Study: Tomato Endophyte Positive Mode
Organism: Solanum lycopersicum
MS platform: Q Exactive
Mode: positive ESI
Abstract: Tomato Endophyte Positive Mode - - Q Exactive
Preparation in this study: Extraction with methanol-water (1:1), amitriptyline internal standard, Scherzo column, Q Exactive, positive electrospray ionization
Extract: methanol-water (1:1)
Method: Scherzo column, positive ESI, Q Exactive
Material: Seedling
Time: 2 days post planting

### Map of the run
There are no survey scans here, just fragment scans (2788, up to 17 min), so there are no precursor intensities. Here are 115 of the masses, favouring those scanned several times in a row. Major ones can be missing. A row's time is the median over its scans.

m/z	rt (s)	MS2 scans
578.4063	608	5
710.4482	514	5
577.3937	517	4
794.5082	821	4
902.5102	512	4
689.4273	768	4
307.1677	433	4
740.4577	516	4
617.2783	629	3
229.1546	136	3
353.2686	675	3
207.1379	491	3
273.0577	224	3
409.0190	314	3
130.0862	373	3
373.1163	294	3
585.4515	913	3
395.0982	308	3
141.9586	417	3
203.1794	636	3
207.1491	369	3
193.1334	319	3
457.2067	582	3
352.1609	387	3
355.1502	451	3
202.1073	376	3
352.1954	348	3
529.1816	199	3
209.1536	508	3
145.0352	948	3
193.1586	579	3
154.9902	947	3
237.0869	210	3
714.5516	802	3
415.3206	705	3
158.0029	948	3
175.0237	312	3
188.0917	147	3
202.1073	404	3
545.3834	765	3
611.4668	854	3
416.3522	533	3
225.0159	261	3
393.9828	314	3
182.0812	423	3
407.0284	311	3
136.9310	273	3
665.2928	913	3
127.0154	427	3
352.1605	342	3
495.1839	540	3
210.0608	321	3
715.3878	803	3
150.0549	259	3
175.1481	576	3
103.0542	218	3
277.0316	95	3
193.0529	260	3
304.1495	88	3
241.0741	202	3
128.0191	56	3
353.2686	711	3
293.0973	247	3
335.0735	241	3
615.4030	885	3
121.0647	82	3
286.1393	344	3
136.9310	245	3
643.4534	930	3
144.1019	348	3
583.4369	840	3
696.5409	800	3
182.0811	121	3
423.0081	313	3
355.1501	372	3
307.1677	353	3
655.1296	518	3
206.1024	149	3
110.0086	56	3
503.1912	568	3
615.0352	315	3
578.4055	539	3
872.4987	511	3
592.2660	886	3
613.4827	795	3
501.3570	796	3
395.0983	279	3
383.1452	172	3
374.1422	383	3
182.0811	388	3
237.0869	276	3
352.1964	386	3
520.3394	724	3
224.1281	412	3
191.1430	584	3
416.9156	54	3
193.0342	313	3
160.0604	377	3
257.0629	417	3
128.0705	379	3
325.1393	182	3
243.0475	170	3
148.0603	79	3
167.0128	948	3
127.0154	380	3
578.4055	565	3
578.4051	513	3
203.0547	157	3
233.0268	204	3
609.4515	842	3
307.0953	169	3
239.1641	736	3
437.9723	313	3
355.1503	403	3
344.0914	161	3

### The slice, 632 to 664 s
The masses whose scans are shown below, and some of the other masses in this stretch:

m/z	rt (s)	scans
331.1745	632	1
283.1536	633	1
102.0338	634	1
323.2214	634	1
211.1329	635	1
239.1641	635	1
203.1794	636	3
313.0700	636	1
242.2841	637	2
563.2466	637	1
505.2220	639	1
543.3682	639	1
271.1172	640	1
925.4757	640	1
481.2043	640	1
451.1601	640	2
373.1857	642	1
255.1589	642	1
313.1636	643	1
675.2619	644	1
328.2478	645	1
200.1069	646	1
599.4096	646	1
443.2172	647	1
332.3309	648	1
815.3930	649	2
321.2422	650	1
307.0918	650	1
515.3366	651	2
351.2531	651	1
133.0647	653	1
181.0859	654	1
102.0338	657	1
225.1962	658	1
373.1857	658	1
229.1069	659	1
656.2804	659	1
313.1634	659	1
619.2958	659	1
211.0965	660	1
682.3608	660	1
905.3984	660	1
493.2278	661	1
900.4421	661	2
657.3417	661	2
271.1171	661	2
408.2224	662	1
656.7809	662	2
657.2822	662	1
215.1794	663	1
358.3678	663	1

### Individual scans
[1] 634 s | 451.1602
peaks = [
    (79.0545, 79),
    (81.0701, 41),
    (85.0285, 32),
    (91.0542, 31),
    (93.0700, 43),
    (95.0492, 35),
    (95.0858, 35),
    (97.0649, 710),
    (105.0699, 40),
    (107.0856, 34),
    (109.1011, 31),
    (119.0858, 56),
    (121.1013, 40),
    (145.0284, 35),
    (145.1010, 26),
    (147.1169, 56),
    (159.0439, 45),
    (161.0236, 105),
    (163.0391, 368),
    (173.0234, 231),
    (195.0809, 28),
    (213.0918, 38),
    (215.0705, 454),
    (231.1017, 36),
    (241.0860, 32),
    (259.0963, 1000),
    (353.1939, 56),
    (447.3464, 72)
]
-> Ion formula probably C22H27O10+. Confidence 0.82.

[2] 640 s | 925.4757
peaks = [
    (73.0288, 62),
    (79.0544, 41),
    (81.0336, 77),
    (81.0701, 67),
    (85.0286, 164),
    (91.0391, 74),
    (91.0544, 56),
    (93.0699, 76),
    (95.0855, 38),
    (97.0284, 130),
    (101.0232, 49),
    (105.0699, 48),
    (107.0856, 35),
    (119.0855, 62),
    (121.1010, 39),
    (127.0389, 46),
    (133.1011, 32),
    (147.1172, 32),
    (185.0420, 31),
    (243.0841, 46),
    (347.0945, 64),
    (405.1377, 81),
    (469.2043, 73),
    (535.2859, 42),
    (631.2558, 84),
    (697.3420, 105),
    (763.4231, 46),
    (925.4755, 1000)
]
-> Likely formula C45H74O18 ([M+Na]+, ion C45H74NaO18+). Confidence 0.93.

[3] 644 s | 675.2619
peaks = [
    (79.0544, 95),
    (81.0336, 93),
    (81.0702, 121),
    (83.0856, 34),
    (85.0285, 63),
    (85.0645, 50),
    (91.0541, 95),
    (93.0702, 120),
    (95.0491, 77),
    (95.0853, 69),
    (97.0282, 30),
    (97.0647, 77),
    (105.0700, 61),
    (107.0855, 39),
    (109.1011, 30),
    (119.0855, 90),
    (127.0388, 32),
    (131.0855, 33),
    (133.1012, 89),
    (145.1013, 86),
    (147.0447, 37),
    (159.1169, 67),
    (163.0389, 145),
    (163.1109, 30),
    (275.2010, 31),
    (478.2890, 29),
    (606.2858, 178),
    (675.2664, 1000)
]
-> Small ions: 93.0702 C7H9+, 91.0541 C7H7+, 81.0702 C6H9+, 81.0336 C5H5O+, 79.0544 C6H7+.

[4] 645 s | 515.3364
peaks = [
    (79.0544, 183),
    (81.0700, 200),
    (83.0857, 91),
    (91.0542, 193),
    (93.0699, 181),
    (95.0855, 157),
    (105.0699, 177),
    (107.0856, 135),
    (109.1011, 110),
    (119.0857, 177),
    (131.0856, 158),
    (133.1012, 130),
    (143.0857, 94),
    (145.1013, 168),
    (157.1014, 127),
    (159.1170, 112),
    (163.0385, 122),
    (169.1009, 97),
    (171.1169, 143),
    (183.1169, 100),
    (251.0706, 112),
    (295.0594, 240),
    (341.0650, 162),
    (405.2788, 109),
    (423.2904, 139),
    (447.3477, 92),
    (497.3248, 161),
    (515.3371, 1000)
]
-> Neutral losses: H2O to 497.3248. Ion formula C31H47O6+; adduct and structure open. Confidence 0.93.

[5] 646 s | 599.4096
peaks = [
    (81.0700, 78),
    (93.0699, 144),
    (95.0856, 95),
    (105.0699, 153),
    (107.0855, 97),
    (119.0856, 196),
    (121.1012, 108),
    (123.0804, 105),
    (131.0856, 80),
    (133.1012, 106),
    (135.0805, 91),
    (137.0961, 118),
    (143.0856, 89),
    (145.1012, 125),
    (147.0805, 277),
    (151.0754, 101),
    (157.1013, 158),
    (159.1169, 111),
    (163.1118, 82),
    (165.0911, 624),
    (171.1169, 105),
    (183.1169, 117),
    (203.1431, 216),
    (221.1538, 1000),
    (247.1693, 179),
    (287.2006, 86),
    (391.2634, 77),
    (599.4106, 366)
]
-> Ion formula probably C40H55O4+. Confidence 0.81.

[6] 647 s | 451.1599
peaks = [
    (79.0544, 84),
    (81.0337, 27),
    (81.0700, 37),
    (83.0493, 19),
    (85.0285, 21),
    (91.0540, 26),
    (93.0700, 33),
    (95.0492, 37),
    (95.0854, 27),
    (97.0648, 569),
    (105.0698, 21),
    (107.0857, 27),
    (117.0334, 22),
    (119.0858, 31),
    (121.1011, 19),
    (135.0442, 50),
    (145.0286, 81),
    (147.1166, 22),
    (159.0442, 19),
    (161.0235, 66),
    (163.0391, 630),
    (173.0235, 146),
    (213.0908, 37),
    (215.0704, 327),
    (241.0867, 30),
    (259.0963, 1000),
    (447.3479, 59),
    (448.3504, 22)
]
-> Ion formula probably C22H27O10+. Confidence 0.82.

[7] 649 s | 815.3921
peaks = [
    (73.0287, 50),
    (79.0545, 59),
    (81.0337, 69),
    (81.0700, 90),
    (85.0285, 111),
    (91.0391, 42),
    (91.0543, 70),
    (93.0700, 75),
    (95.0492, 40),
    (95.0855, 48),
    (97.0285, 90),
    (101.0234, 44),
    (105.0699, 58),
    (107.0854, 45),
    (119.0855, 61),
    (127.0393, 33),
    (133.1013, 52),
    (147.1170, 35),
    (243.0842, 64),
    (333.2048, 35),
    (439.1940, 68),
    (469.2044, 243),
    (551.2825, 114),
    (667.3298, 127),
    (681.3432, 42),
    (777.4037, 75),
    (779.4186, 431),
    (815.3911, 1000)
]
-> Small ions: 97.0285 C5H5O2+, 93.0700 C7H9+, 91.0543 C7H7+, 85.0285 C4H5O2+, 81.0700 C6H9+.

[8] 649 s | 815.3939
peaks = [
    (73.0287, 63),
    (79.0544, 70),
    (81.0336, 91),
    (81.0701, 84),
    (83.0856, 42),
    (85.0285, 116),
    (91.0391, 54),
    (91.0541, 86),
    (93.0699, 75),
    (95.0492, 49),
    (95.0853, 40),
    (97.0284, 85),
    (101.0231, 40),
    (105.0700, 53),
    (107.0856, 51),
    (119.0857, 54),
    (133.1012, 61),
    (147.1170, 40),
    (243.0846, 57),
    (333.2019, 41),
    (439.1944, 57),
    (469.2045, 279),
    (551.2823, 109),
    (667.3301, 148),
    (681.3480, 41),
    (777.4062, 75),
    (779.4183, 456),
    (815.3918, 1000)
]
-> Neutral losses: HCl to 779.4183. Small ions: 97.0284 C5H5O2+, 91.0541 C7H7+, 85.0285 C4H5O2+, 81.0701 C6H9+, 81.0336 C5H5O+.

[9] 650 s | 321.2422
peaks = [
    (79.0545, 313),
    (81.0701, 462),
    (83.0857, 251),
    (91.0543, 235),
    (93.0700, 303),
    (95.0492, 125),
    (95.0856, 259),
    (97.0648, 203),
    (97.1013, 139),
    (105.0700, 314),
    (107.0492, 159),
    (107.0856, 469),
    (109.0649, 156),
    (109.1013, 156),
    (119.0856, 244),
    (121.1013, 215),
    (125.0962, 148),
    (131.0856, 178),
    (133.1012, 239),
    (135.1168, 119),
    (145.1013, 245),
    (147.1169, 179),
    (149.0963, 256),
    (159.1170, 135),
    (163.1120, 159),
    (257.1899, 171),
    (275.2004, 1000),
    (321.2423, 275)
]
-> Neutral losses: C2H6O to 275.2004. A weak lead: FA 18:4;O ethyl ester, C20H32O3, [M+H]+. Confidence 0.69.

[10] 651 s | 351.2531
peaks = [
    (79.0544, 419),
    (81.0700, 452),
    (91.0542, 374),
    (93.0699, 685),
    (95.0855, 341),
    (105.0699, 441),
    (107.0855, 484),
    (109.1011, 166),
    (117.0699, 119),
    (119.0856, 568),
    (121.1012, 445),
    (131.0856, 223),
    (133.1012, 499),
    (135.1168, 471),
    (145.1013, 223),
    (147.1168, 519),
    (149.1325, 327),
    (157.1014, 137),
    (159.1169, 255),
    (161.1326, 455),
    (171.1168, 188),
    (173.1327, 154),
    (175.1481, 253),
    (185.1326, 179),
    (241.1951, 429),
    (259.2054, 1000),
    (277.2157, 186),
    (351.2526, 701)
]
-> Likely formula C21H34O4 ([M+H]+, ion C21H35O4+). Confidence 0.93.

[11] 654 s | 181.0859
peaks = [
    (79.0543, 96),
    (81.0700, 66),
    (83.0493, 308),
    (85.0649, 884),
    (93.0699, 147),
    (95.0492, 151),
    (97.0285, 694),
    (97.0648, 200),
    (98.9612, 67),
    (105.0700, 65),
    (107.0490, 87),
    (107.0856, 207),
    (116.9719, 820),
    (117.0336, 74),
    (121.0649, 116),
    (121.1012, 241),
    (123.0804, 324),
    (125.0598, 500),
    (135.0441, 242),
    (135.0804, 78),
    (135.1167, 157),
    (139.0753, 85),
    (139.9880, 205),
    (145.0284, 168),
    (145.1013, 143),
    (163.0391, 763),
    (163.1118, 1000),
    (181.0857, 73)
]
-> Neutral losses: C2H6O to 135.0441, C2H4O2 to 121.0649, C2H2O3 to 107.0856. Ion formula C10H13O3+; adduct and structure open. Confidence 0.99.

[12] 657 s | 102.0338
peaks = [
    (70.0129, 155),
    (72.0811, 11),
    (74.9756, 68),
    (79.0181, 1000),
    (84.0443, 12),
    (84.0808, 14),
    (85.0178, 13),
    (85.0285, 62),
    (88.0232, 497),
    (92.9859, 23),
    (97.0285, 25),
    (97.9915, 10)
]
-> Not annotated.

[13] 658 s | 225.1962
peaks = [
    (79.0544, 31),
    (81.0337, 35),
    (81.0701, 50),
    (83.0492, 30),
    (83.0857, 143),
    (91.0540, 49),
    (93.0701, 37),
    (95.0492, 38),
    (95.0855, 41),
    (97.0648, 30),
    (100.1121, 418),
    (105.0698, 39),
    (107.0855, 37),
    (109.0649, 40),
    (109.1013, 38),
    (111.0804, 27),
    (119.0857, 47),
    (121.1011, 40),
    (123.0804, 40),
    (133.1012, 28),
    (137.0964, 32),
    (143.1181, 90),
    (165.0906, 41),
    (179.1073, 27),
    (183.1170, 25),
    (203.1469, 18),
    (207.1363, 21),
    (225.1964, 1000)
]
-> Tentatively Dicyclohexylurea, O=C(NC1CCCCC1)NC1CCCCC1 (C13H24N2O, [M+H]+). Confidence 0.68.
Structure candidates for C13H24N2O [M+H]+, most likely first:
  Dicyclohexylurea, O=C(NC1CCCCC1)NC1CCCCC1, p=0.68
  none of these, p=0.32

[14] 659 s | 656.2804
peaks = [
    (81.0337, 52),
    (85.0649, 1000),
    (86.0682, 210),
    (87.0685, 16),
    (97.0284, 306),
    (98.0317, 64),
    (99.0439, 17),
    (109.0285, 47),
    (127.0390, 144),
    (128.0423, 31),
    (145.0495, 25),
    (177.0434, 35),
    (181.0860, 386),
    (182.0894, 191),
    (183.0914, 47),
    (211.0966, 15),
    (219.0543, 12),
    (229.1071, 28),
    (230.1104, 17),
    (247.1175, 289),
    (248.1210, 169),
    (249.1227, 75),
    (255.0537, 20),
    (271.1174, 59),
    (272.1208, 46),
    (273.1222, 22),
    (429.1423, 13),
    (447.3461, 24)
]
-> Small ions: 127.0390 C6H7O3+, 97.0284 C5H5O2+, 85.0649 C5H9O+, 81.0337 C5H5O+.

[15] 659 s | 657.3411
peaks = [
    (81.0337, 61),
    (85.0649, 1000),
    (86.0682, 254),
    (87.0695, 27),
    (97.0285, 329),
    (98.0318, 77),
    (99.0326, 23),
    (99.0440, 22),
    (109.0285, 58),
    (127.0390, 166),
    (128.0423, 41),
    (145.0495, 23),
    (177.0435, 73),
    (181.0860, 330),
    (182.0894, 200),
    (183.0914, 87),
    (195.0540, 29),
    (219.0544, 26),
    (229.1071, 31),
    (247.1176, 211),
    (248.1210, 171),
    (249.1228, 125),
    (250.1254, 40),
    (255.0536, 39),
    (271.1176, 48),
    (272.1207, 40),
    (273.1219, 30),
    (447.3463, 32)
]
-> Small ions: 127.0390 C6H7O3+, 109.0285 C6H5O2+, 97.0285 C5H5O2+, 85.0649 C5H9O+, 81.0337 C5H5O+.

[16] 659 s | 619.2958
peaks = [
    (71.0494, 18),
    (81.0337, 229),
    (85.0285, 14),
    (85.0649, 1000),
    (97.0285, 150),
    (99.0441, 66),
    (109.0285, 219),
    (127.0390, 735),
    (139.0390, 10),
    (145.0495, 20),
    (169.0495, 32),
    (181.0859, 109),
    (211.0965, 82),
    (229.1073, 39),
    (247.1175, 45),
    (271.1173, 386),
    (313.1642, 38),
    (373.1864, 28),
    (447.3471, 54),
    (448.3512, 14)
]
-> Ion formula C29H47O14+; adduct and structure open. Confidence 0.99.

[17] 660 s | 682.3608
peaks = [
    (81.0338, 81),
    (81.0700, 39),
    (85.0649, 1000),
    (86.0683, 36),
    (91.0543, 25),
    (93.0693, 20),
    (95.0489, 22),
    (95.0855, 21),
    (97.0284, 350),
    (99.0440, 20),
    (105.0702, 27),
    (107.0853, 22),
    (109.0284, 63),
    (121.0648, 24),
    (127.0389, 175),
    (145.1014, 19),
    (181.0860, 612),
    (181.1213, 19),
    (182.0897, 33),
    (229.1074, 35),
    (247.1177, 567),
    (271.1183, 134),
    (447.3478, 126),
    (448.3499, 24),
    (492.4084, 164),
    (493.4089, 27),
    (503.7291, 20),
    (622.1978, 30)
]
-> Small ions: 127.0389 C6H7O3+, 109.0284 C6H5O2+, 97.0284 C5H5O2+, 85.0649 C5H9O+, 81.0338 C5H5O+.

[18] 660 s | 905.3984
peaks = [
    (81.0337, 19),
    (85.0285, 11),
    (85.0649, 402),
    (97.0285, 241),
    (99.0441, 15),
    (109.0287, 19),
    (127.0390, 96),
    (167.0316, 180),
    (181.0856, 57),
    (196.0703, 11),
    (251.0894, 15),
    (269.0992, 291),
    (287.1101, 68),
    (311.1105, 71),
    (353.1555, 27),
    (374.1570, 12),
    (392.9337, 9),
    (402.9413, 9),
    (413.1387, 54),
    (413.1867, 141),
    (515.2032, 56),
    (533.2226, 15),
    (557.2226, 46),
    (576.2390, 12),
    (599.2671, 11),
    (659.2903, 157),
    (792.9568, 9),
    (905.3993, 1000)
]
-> Small ions: 127.0390 C6H7O3+, 97.0285 C5H5O2+, 85.0649 C5H9O+.

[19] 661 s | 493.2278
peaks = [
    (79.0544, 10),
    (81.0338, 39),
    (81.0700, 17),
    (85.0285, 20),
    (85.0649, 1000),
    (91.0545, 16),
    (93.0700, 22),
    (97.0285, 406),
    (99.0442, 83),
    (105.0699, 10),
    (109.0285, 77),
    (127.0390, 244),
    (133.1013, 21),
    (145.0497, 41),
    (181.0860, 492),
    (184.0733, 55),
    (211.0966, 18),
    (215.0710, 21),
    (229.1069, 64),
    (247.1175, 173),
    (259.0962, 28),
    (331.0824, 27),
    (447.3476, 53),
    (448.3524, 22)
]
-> Ion formula C22H37O12+; adduct and structure open. Confidence 0.99. Likely class: Saccharolipids.

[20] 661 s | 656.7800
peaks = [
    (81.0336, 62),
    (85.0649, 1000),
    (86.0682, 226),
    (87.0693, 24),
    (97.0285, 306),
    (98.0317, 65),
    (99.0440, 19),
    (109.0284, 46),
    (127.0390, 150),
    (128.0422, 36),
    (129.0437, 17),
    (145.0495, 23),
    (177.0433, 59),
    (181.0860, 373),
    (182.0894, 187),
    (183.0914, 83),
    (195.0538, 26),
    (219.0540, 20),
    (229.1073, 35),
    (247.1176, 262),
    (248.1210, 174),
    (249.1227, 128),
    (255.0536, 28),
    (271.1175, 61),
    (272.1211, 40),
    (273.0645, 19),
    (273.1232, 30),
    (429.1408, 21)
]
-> Small ions: 127.0390 C6H7O3+, 97.0285 C5H5O2+, 85.0649 C5H9O+, 81.0336 C5H5O+.

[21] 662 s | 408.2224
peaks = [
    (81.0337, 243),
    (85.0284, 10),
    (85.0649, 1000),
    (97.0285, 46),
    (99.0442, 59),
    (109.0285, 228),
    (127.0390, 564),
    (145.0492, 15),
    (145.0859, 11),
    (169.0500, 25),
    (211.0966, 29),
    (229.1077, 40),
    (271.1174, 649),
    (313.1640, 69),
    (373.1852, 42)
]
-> Likely formula C18H30O9 ([M+NH4]+, ion C18H34NO9+). Confidence 0.99.

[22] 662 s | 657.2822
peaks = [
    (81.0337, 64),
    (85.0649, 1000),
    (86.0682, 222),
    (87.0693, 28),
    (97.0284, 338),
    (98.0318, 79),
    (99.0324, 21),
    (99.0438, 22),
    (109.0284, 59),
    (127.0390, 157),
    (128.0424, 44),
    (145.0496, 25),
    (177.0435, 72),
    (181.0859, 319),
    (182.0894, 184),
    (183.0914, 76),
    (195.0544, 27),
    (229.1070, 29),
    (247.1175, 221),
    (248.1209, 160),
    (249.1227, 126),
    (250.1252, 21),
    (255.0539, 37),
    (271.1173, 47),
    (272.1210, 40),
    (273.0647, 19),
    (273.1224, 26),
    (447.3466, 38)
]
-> Small ions: 127.0390 C6H7O3+, 109.0284 C6H5O2+, 97.0284 C5H5O2+, 85.0649 C5H9O+, 81.0337 C5H5O+.

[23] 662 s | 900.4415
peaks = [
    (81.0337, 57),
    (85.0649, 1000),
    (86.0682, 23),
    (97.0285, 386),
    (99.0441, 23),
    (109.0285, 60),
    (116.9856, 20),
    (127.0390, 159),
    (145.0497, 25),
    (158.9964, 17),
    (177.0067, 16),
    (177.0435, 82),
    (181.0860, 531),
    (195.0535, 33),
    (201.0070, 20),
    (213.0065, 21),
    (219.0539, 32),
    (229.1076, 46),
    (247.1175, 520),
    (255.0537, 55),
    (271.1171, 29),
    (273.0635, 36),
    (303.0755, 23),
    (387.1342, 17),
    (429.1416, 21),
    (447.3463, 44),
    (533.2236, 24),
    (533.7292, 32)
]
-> Small ions: 127.0390 C6H7O3+, 109.0285 C6H5O2+, 97.0285 C5H5O2+, 85.0649 C5H9O+, 81.0337 C5H5O+.

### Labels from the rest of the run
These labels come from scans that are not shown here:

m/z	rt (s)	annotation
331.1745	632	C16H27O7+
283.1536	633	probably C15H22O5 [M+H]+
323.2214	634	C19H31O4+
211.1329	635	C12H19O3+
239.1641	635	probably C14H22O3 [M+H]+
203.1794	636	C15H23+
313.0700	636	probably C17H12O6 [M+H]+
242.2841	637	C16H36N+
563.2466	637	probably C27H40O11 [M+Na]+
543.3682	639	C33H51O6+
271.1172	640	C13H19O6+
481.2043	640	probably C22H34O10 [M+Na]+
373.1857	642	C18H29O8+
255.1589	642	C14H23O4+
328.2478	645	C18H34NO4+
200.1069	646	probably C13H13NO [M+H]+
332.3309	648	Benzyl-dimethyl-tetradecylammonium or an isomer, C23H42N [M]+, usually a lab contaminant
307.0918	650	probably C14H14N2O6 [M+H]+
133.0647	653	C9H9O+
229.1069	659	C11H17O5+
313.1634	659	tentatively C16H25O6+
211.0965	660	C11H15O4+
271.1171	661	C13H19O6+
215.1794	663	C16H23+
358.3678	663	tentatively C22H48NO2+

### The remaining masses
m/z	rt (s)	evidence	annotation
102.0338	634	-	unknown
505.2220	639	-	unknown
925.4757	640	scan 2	probably C45H74O18 [M+Na]+
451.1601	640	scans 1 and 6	tentatively C22H27O10+
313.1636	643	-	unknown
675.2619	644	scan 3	unknown
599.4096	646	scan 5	tentatively C40H55O4+
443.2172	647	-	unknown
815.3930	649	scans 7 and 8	unknown
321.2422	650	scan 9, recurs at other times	tentatively FA 18:4;O ethyl ester, C20H32O3 [M+H]+ (perhaps background, or a peak's tail)
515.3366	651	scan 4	C31H47O6+
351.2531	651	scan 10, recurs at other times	probably C21H34O4 [M+H]+ (perhaps background, or a peak's tail)
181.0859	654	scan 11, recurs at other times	C10H13O3+ (perhaps background, or a peak's tail)
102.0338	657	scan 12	unknown
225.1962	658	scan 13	tentatively Dicyclohexylurea, C13H24N2O [M+H]+, usually a lab contaminant
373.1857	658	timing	probably [M+H-H2O]+ of the molecule that gives 408.2224 (C18H30O9)
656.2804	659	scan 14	unknown
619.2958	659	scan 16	C29H47O14+
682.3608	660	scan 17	unknown
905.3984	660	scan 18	unknown
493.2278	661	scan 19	C22H37O12+
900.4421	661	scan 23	unknown
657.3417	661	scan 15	unknown
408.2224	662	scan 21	probably C18H30O9 [M+NH4]+
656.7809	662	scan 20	unknown
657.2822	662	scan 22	unknown

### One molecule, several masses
- At 662 s, 2 masses probably come from one molecule, C18H30O9: 408.2224 [M+NH4]+ and 373.1857 [M+H-H2O]+.